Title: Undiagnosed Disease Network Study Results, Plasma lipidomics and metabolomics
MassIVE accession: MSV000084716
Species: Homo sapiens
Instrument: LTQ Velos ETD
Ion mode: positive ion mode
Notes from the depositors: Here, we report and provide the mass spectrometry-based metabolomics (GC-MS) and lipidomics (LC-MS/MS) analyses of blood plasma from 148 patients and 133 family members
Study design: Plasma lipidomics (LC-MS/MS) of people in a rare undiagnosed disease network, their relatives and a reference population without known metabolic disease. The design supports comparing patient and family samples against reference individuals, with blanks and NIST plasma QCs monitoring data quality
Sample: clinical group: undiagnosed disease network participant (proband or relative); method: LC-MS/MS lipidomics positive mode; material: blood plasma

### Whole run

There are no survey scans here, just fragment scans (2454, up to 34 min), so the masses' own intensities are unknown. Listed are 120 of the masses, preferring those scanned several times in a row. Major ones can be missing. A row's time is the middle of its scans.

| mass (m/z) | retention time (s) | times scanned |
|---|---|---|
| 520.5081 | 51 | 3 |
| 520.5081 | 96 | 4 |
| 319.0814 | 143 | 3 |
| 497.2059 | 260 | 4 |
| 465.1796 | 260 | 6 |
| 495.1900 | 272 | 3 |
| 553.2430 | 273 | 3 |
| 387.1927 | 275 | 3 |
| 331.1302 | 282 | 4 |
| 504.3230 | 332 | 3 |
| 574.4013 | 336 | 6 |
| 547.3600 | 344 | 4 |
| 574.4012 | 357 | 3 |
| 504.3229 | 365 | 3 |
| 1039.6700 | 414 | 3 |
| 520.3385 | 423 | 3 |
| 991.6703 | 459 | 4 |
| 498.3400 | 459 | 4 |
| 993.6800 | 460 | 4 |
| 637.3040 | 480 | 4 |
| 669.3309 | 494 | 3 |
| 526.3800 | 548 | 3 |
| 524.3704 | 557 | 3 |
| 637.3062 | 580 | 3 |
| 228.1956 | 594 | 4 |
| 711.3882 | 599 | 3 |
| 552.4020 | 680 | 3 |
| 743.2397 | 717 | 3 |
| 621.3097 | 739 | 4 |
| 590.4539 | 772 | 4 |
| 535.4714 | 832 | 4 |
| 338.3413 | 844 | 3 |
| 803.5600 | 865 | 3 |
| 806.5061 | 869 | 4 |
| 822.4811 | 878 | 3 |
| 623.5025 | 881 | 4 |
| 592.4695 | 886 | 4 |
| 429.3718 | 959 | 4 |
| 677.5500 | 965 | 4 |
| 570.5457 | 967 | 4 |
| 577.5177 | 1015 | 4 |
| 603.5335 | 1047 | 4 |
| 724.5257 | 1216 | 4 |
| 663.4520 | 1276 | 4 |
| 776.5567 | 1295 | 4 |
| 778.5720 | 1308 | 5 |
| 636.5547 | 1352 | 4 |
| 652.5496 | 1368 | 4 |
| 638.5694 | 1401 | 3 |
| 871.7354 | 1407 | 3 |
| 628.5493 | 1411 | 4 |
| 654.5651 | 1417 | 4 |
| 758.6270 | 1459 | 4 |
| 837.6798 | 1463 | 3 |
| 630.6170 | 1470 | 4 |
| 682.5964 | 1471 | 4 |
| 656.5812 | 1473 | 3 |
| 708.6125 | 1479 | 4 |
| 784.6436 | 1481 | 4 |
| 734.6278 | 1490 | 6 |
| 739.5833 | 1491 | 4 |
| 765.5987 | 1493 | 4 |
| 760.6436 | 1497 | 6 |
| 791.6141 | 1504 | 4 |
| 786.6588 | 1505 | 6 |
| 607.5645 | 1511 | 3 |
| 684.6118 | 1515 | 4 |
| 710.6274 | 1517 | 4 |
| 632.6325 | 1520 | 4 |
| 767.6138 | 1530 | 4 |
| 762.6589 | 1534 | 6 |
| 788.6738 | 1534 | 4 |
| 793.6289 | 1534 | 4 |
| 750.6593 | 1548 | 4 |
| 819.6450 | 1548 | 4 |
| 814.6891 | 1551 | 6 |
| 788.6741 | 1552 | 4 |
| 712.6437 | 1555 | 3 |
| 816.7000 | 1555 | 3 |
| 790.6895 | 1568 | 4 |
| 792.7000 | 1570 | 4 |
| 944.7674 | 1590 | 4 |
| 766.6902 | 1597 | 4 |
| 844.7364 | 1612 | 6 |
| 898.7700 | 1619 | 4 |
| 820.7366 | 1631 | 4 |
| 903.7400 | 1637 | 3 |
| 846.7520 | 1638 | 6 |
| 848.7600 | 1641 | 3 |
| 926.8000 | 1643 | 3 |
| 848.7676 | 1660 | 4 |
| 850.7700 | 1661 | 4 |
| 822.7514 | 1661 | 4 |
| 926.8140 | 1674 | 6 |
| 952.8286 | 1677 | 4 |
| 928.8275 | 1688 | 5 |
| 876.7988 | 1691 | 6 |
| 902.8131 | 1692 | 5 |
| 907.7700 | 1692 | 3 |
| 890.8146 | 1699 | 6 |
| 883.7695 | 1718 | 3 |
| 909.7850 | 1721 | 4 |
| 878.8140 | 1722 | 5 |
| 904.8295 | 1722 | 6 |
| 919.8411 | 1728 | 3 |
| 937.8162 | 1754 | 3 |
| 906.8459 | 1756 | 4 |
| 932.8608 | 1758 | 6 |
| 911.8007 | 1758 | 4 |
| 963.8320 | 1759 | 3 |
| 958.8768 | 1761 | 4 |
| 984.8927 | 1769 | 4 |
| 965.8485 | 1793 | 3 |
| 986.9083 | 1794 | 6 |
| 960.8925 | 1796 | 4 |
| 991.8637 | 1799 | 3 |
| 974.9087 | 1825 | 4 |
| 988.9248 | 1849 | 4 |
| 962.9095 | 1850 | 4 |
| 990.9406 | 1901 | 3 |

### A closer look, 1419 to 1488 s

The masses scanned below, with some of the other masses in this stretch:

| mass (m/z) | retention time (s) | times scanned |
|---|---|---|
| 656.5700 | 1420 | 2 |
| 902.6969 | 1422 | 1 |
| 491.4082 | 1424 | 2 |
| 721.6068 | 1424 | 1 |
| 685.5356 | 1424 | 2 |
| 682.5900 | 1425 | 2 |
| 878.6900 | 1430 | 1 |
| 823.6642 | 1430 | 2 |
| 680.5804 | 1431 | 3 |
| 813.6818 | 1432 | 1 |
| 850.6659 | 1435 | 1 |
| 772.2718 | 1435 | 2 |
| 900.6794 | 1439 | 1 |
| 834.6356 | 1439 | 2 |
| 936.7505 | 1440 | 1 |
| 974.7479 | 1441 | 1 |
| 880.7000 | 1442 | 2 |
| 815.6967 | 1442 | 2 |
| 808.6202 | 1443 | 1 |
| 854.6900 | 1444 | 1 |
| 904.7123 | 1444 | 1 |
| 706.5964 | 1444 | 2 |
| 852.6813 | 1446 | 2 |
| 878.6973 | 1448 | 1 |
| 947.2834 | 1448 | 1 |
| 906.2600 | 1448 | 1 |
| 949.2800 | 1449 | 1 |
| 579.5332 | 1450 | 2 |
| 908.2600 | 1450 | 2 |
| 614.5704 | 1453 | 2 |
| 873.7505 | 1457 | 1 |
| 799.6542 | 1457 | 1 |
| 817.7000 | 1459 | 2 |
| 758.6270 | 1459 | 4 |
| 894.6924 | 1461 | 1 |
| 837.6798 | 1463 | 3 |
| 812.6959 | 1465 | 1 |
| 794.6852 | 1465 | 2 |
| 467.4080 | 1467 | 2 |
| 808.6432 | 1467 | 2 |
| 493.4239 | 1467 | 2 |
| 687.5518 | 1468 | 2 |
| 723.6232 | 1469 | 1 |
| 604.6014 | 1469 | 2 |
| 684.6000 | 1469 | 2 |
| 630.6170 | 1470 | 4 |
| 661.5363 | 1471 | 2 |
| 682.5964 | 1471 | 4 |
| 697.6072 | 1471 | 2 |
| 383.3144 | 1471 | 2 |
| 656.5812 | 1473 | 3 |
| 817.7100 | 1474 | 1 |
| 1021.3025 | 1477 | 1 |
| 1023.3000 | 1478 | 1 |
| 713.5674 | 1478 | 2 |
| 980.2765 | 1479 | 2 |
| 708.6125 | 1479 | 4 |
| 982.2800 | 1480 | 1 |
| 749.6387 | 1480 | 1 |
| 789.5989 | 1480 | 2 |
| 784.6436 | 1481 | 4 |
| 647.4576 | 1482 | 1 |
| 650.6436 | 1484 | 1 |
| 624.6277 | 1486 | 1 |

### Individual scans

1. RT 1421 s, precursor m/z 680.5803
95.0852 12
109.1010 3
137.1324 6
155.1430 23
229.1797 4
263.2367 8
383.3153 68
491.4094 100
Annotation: [M+NH4]+ of TG 38:2, C41H74O6 (rule-based lipid annotation). Only the total of carbons and double bonds is known.
Assigned peaks: 95.0852 = C7H11+; 137.1324 = C10H17+; 155.1430 = C10H19O+; 263.2367 = C18H31O+; 383.3153 = C23H43O4+; 491.4094 = C31H55O4+

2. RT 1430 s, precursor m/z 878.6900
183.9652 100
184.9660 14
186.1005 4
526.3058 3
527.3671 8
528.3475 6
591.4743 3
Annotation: Best ion formula, uncertain: C52H95NO7P+. What was isolated is the M+2 isotope of that ion.

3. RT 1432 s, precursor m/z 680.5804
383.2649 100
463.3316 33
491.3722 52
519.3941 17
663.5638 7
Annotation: Ion formula C41H78NO6+; adduct and structure open. A better scan would help confirm this. Some main peaks are unassigned, so the spectrum may be mixed.

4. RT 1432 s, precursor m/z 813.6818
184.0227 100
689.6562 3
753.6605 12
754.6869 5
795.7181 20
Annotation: Best ion formula, uncertain: C47H94N2O6P+. A better scan would help confirm this.

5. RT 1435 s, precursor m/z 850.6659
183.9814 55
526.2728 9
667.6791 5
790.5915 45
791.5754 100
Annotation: Best ion formula, uncertain: C50H93NO7P+.

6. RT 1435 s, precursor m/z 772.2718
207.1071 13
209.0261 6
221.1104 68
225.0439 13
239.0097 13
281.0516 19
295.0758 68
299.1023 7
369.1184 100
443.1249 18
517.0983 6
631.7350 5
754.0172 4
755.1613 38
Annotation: Reads as siloxane background ion. A better scan would help confirm this.

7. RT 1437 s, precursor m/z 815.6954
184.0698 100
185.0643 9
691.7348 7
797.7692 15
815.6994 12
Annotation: Ion formula C47H96N2O6P+; adduct and structure open. A better scan would help confirm this.

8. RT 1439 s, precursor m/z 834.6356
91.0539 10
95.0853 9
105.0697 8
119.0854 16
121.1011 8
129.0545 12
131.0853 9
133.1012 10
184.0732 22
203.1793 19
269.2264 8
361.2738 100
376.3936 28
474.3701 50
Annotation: Ion formula C49H89NO7P+; adduct and structure open. Class: Glycerophospholipids.
Assigned peaks: 91.0539 = C7H7+; 95.0853 = C7H11+; 105.0697 = C8H9+; 119.0854 = C9H11+; 121.1011 = C9H13+; 129.0545 = C6H9O3+; 131.0853 = C10H11+; 133.1012 = C10H13+; 184.0732 = C5H15NO4P+; 203.1793 = C15H23+; 269.2264 = C20H29+; 361.2738 = C23H37O3+; 376.3936 = C26H50N+; 474.3701 = C26H53NO4P+

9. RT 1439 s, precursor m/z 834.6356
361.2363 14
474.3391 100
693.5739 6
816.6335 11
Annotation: Best ion formula, uncertain: C49H89NO7P+.

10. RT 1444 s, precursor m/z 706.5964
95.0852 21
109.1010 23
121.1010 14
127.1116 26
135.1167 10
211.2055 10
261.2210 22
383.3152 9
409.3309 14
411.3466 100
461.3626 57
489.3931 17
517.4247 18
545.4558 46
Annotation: [M+NH4]+ of TG 40:3, C43H76O6 (rule-based lipid annotation). Sum composition; the individual chains are not resolved.
Assigned peaks: 95.0852 = C7H11+; 109.1010 = C8H13+; 121.1010 = C9H13+; 127.1116 = C8H15O+; 135.1167 = C10H15+; 211.2055 = C14H27O+; 261.2210 = C18H29O+; 383.3152 = C23H43O4+; 409.3309 = C25H45O4+; 411.3466 = C25H47O4+; 461.3626 = C29H49O4+; 489.3931 = C31H53O4+; 517.4247 = C33H57O4+; 545.4558 = C35H61O4+

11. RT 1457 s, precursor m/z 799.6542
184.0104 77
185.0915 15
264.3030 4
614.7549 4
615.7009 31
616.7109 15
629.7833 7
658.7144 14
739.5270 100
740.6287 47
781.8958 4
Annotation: Ion formula C49H87N2O6+; adduct and structure open. Another ion of the same compound would help confirm this.

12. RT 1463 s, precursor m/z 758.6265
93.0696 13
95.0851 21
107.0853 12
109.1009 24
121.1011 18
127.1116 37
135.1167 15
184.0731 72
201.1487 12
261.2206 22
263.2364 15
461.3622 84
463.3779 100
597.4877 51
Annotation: Lipid: TG 44:5 (C47H80O6, [M+NH4]+).
Assigned peaks: 93.0696 = C7H9+; 95.0851 = C7H11+; 107.0853 = C8H11+; 109.1009 = C8H13+; 121.1011 = C9H13+; 127.1116 = C8H15O+; 135.1167 = C10H15+; 201.1487 = C11H21O3+; 261.2206 = C18H29O+; 263.2364 = C18H31O+; 461.3622 = C29H49O4+; 463.3779 = C29H51O4+; 597.4877 = C39H65O4+

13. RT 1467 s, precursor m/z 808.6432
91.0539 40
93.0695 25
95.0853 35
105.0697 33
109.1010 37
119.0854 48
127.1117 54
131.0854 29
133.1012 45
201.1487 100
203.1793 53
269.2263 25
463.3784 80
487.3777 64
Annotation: [M+NH4]+ of TG 48:8, C51H82O6 (rule-based lipid annotation).
Assigned peaks: 91.0539 = C7H7+; 93.0695 = C7H9+; 95.0853 = C7H11+; 105.0697 = C8H9+; 109.1010 = C8H13+; 119.0854 = C9H11+; 127.1117 = C8H15O+; 131.0854 = C10H11+; 133.1012 = C10H13+; 201.1487 = C11H21O3+; 203.1793 = C15H23+; 269.2263 = C20H29+; 463.3784 = C29H51O4+; 487.3777 = C31H51O4+

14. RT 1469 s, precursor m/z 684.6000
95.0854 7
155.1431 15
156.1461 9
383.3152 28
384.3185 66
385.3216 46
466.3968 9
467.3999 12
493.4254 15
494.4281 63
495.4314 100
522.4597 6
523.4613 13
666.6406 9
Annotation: Fragments with one fitting formula: 155.1431 C10H19O+, 95.0854 C7H11+.

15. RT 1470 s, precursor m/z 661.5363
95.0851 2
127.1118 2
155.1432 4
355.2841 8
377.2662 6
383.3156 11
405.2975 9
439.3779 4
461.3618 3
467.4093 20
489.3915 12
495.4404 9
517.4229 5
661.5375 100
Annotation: Best ion formula, uncertain: C39H74NaO6+.
Assigned peaks: 95.0851 = C7H11+; 127.1118 = C8H15O+; 155.1432 = C10H19O+; 355.2841 = C21H39O4+; 377.2662 = C21H38NaO4+; 383.3156 = C23H43O4+; 405.2975 = C23H42NaO4+; 439.3779 = C27H51O4+; 461.3618 = C27H50NaO4+; 467.4093 = C29H55O4+; 489.3915 = C29H54NaO4+; 495.4404 = C31H59O4+; 517.4229 = C31H58NaO4+; 661.5375 = precursor

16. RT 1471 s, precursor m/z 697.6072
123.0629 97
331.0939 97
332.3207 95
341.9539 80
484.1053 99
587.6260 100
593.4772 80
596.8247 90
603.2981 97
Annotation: Ion formula C41H81N2O6+; adduct and structure open. Another ion of the same compound would help confirm this.

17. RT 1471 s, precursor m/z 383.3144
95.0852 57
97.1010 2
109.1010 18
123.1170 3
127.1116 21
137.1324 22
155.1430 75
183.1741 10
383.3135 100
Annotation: Ion formula C23H43O4+; adduct and structure open. Class: Glycerolipids.
Assigned peaks: 95.0852 = C7H11+; 109.1010 = C8H13+; 127.1116 = C8H15O+; 137.1324 = C10H17+; 155.1430 = C10H19O+; 183.1741 = C12H23O+; 383.3135 = precursor

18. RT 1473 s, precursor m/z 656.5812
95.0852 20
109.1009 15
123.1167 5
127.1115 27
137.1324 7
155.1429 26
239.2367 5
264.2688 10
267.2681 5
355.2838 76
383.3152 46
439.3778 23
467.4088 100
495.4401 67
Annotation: [M+NH4]+ of TG 36:0, C39H74O6 (rule-based lipid annotation).
Assigned peaks: 95.0852 = C7H11+; 109.1009 = C8H13+; 123.1167 = C9H15+; 127.1115 = C8H15O+; 137.1324 = C10H17+; 155.1429 = C10H19O+; 239.2367 = C16H31O+; 264.2688 = C18H34N+; 267.2681 = C18H35O+; 355.2838 = C21H39O4+; 383.3152 = C23H43O4+; 439.3778 = C27H51O4+; 467.4088 = C29H55O4+; 495.4401 = C31H59O4+

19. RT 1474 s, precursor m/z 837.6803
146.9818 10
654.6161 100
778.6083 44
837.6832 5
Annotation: Probably SM 42:1;O2, C47H95N2O6P, as [M+Na]+.
Assigned peaks: 146.9818 = C2H5NaO4P+; 778.6083 = C44H86NNaO6P+; 837.6832 = precursor

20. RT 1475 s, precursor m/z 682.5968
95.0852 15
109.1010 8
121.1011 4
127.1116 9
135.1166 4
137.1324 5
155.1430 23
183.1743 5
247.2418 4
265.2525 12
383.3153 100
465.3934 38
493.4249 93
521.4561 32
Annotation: Lipid: TG 38:1 (C41H76O6, [M+NH4]+).
Assigned peaks: 95.0852 = C7H11+; 109.1010 = C8H13+; 127.1116 = C8H15O+; 135.1166 = C10H15+; 137.1324 = C10H17+; 155.1430 = C10H19O+; 183.1743 = C12H23O+; 265.2525 = C18H33O+; 383.3153 = C23H43O4+; 465.3934 = C29H53O4+; 493.4249 = C31H57O4+; 521.4561 = C33H61O4+

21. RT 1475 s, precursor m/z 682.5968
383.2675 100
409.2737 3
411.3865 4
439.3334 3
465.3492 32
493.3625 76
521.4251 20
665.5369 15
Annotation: Ion formula C41H80NO6+; adduct and structure open. A better scan would help confirm this. Some main peaks are unassigned, so the spectrum may be mixed.

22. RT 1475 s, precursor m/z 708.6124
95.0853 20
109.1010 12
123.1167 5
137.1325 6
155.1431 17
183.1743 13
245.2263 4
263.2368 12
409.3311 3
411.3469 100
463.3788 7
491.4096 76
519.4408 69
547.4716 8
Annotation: Level 3: TG 40:2 | C43H78O6 | [M+NH4]+.
Assigned peaks: 95.0853 = C7H11+; 109.1010 = C8H13+; 123.1167 = C9H15+; 137.1325 = C10H17+; 155.1431 = C10H19O+; 183.1743 = C12H23O+; 263.2368 = C18H31O+; 411.3469 = C25H47O4+; 463.3788 = C29H51O4+; 491.4096 = C31H55O4+; 519.4408 = C33H59O4+; 547.4716 = C35H63O4+

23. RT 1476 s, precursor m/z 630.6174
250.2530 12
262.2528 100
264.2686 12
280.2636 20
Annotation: Ion formula C42H80NO2+; adduct and structure open. Class: Fatty Acyls.
Assigned peaks: 250.2530 = C17H32N+; 262.2528 = C18H32N+; 264.2686 = C18H34N+; 280.2636 = C18H34NO+

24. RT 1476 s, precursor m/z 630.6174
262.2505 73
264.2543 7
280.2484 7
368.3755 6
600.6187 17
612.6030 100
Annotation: Best ion formula, uncertain: C42H80NO2+. A better scan would help confirm this.

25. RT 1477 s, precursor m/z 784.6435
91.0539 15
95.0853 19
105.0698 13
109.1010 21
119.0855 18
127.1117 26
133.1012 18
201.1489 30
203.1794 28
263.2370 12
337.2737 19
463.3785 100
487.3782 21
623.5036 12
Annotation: Lipid: TG 46:6 (C49H82O6, [M+NH4]+).
Assigned peaks: 91.0539 = C7H7+; 95.0853 = C7H11+; 105.0698 = C8H9+; 109.1010 = C8H13+; 119.0855 = C9H11+; 127.1117 = C8H15O+; 133.1012 = C10H13+; 201.1489 = C11H21O3+; 203.1794 = C15H23+; 263.2370 = C18H31O+; 337.2737 = C21H37O3+; 463.3785 = C29H51O4+; 487.3782 = C31H51O4+; 623.5036 = C41H67O4+

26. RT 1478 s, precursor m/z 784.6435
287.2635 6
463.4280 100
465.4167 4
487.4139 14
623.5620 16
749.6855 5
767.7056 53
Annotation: Best ion formula, uncertain: C49H86NO6+.
Assigned peaks: 463.4280 = C34H55+; 487.4139 = C32H55O3+; 623.5620 = C39H75O5+

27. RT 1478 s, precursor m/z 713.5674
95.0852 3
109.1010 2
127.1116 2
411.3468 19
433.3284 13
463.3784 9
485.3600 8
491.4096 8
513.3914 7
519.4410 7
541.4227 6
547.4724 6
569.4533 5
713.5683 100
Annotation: Appears at about the same time as scan 22, and together they fit one molecule, C43H78O6, as [M+NH4]+ there and [M+Na]+ here. So this ion is probably C43H78NaO6+.
Assigned peaks: 95.0852 = C7H11+; 109.1010 = C8H13+; 127.1116 = C8H15O+; 411.3468 = C25H47O4+; 433.3284 = C25H46NaO4+; 463.3784 = C29H51O4+; 485.3600 = C29H50NaO4+; 491.4096 = C31H55O4+; 513.3914 = C31H54NaO4+; 519.4410 = C33H59O4+; 541.4227 = C33H58NaO4+; 547.4724 = C35H63O4+; 569.4533 = C35H62NaO4+; 713.5683 = precursor

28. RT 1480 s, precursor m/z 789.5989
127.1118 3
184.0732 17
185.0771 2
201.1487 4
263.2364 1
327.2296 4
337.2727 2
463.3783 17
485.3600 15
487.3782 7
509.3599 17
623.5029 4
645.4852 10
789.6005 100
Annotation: Appears at about the same time as scan 25, and together they fit one molecule, C49H82O6, as [M+NH4]+ there and [M+Na]+ here. Without that clue: Fragments with one fitting formula: 127.1118 C8H15O+.

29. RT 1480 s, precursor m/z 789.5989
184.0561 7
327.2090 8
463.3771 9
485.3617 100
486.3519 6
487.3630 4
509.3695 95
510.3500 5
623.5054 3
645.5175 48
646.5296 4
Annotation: Appears at about the same time as scan 25, and together they fit one molecule, C49H82O6, as [M+NH4]+ there and [M+Na]+ here. So this ion is probably C49H82NaO6+.

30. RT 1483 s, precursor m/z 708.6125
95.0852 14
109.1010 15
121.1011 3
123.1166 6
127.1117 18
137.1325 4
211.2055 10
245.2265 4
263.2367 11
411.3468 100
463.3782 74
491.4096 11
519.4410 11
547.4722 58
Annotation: triacylglycerol; TG 40:2; C43H78O6; [M+NH4]+.
Assigned peaks: 95.0852 = C7H11+; 109.1010 = C8H13+; 123.1166 = C9H15+; 127.1117 = C8H15O+; 137.1325 = C10H17+; 211.2055 = C14H27O+; 263.2367 = C18H31O+; 411.3468 = C25H47O4+; 463.3782 = C29H51O4+; 491.4096 = C31H55O4+; 519.4410 = C33H59O4+; 547.4722 = C35H63O4+

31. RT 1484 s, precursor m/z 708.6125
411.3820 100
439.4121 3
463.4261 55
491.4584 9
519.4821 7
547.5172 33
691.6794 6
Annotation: Best ion formula, uncertain: C43H82NO6+.
Assigned peaks: 411.3820 = C26H51O3+

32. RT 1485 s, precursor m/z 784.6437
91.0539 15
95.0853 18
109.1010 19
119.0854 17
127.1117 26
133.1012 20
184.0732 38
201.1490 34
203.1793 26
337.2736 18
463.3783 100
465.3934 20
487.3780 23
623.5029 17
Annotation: Lipid: TG 46:6 (C49H82O6, [M+NH4]+).
Assigned peaks: 91.0539 = C7H7+; 95.0853 = C7H11+; 109.1010 = C8H13+; 119.0854 = C9H11+; 127.1117 = C8H15O+; 133.1012 = C10H13+; 201.1490 = C11H21O3+; 203.1793 = C15H23+; 337.2736 = C21H37O3+; 463.3783 = C29H51O4+; 465.3934 = C29H53O4+; 487.3780 = C31H51O4+; 623.5029 = C41H67O4+

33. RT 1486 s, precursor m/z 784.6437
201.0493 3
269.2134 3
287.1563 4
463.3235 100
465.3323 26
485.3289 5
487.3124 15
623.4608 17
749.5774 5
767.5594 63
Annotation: Ion formula C49H86NO6+; adduct and structure open. A better scan would help confirm this. Some main peaks are unassigned, so the spectrum may be mixed.

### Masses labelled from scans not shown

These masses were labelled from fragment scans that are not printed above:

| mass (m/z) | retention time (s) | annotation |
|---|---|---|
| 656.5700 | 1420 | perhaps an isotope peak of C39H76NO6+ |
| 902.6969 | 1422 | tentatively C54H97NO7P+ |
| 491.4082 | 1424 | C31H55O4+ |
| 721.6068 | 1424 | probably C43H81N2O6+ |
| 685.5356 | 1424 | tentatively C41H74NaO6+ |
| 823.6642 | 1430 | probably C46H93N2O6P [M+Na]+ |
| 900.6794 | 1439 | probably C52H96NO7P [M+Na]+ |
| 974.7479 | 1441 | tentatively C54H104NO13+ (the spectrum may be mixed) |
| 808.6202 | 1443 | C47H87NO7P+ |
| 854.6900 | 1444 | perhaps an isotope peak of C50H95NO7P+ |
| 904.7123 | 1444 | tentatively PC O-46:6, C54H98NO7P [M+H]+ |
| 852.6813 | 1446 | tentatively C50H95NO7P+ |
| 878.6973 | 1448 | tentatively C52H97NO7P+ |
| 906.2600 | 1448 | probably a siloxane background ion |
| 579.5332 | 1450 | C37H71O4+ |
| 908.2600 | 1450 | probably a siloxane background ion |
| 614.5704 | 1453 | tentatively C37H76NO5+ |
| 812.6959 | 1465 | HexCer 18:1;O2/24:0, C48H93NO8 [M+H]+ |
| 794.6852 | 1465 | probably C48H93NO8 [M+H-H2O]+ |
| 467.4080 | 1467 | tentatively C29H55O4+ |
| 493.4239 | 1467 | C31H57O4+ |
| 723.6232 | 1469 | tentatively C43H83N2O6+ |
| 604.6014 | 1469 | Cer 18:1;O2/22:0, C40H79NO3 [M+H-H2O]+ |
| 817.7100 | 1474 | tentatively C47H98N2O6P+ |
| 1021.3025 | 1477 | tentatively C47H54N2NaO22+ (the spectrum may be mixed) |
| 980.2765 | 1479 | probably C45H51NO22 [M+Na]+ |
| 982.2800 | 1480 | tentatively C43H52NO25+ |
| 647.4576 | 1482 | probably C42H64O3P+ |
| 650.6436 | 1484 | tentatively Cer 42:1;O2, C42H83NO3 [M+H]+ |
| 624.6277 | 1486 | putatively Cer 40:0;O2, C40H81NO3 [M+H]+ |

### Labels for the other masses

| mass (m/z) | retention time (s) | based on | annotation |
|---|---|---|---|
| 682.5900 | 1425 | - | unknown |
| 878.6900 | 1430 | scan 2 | perhaps an isotope peak of C52H95NO7P+ |
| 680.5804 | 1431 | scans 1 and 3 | TG 38:2, C41H74O6 [M+NH4]+ |
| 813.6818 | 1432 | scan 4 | tentatively C47H94N2O6P+ |
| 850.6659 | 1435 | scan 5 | tentatively C50H93NO7P+ |
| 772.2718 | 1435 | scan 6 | probably a siloxane background ion |
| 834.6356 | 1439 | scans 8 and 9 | C49H89NO7P+ |
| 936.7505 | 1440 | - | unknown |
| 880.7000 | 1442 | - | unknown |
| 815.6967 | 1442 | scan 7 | probably C47H96N2O6P+ |
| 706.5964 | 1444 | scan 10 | TG 40:3, C43H76O6 [M+NH4]+ |
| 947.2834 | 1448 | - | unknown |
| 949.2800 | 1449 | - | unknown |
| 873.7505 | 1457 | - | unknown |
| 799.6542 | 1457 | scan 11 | probably C49H87N2O6+ |
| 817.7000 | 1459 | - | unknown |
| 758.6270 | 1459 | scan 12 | TG 44:5, C47H80O6 [M+NH4]+ |
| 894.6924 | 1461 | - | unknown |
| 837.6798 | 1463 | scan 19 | likely SM 42:1;O2, C47H95N2O6P [M+Na]+ |
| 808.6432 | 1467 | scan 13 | TG 48:8, C51H82O6 [M+NH4]+ |
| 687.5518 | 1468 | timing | probably [M+Na]+ of the molecule that gives 682.5964 (TG 38:1) |
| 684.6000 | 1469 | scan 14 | unknown |
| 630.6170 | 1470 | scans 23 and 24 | C42H80NO2+ |
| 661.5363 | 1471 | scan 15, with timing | probably [M+Na]+ of the molecule that gives 656.5812 (TG 36:0) |
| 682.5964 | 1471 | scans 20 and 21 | TG 38:1, C41H76O6 [M+NH4]+ |
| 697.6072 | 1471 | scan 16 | probably C41H81N2O6+ |
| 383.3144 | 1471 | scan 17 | C23H43O4+ |
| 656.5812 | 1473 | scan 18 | TG 36:0, C39H74O6 [M+NH4]+ |
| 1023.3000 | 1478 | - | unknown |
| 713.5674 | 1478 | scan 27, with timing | probably [M+Na]+ of the molecule that gives 708.6125 (TG 40:2) |
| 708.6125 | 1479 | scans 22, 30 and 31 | TG 40:2, C43H78O6 [M+NH4]+ |
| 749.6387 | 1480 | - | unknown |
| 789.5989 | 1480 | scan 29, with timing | probably [M+Na]+ of the molecule that gives 784.6436 (TG 46:6) |
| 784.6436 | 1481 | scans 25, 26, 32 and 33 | TG 46:6, C49H82O6 [M+NH4]+ |

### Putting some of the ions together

- At 1471 s, 2 masses probably come from one molecule, TG 38:1 (C41H76O6): 682.5964 [M+NH4]+ and 687.5518 [M+Na]+.
- At 1473 s, 2 masses probably come from one molecule, TG 36:0 (C39H74O6): 656.5812 [M+NH4]+ and 661.5363 [M+Na]+.
- At 1479 s, 2 masses probably come from one molecule, TG 40:2 (C43H78O6): 708.6125 [M+NH4]+ and 713.5674 [M+Na]+.
- At 1481 s, 2 masses probably come from one molecule, TG 46:6 (C49H82O6): 784.6436 [M+NH4]+ and 789.5989 [M+Na]+.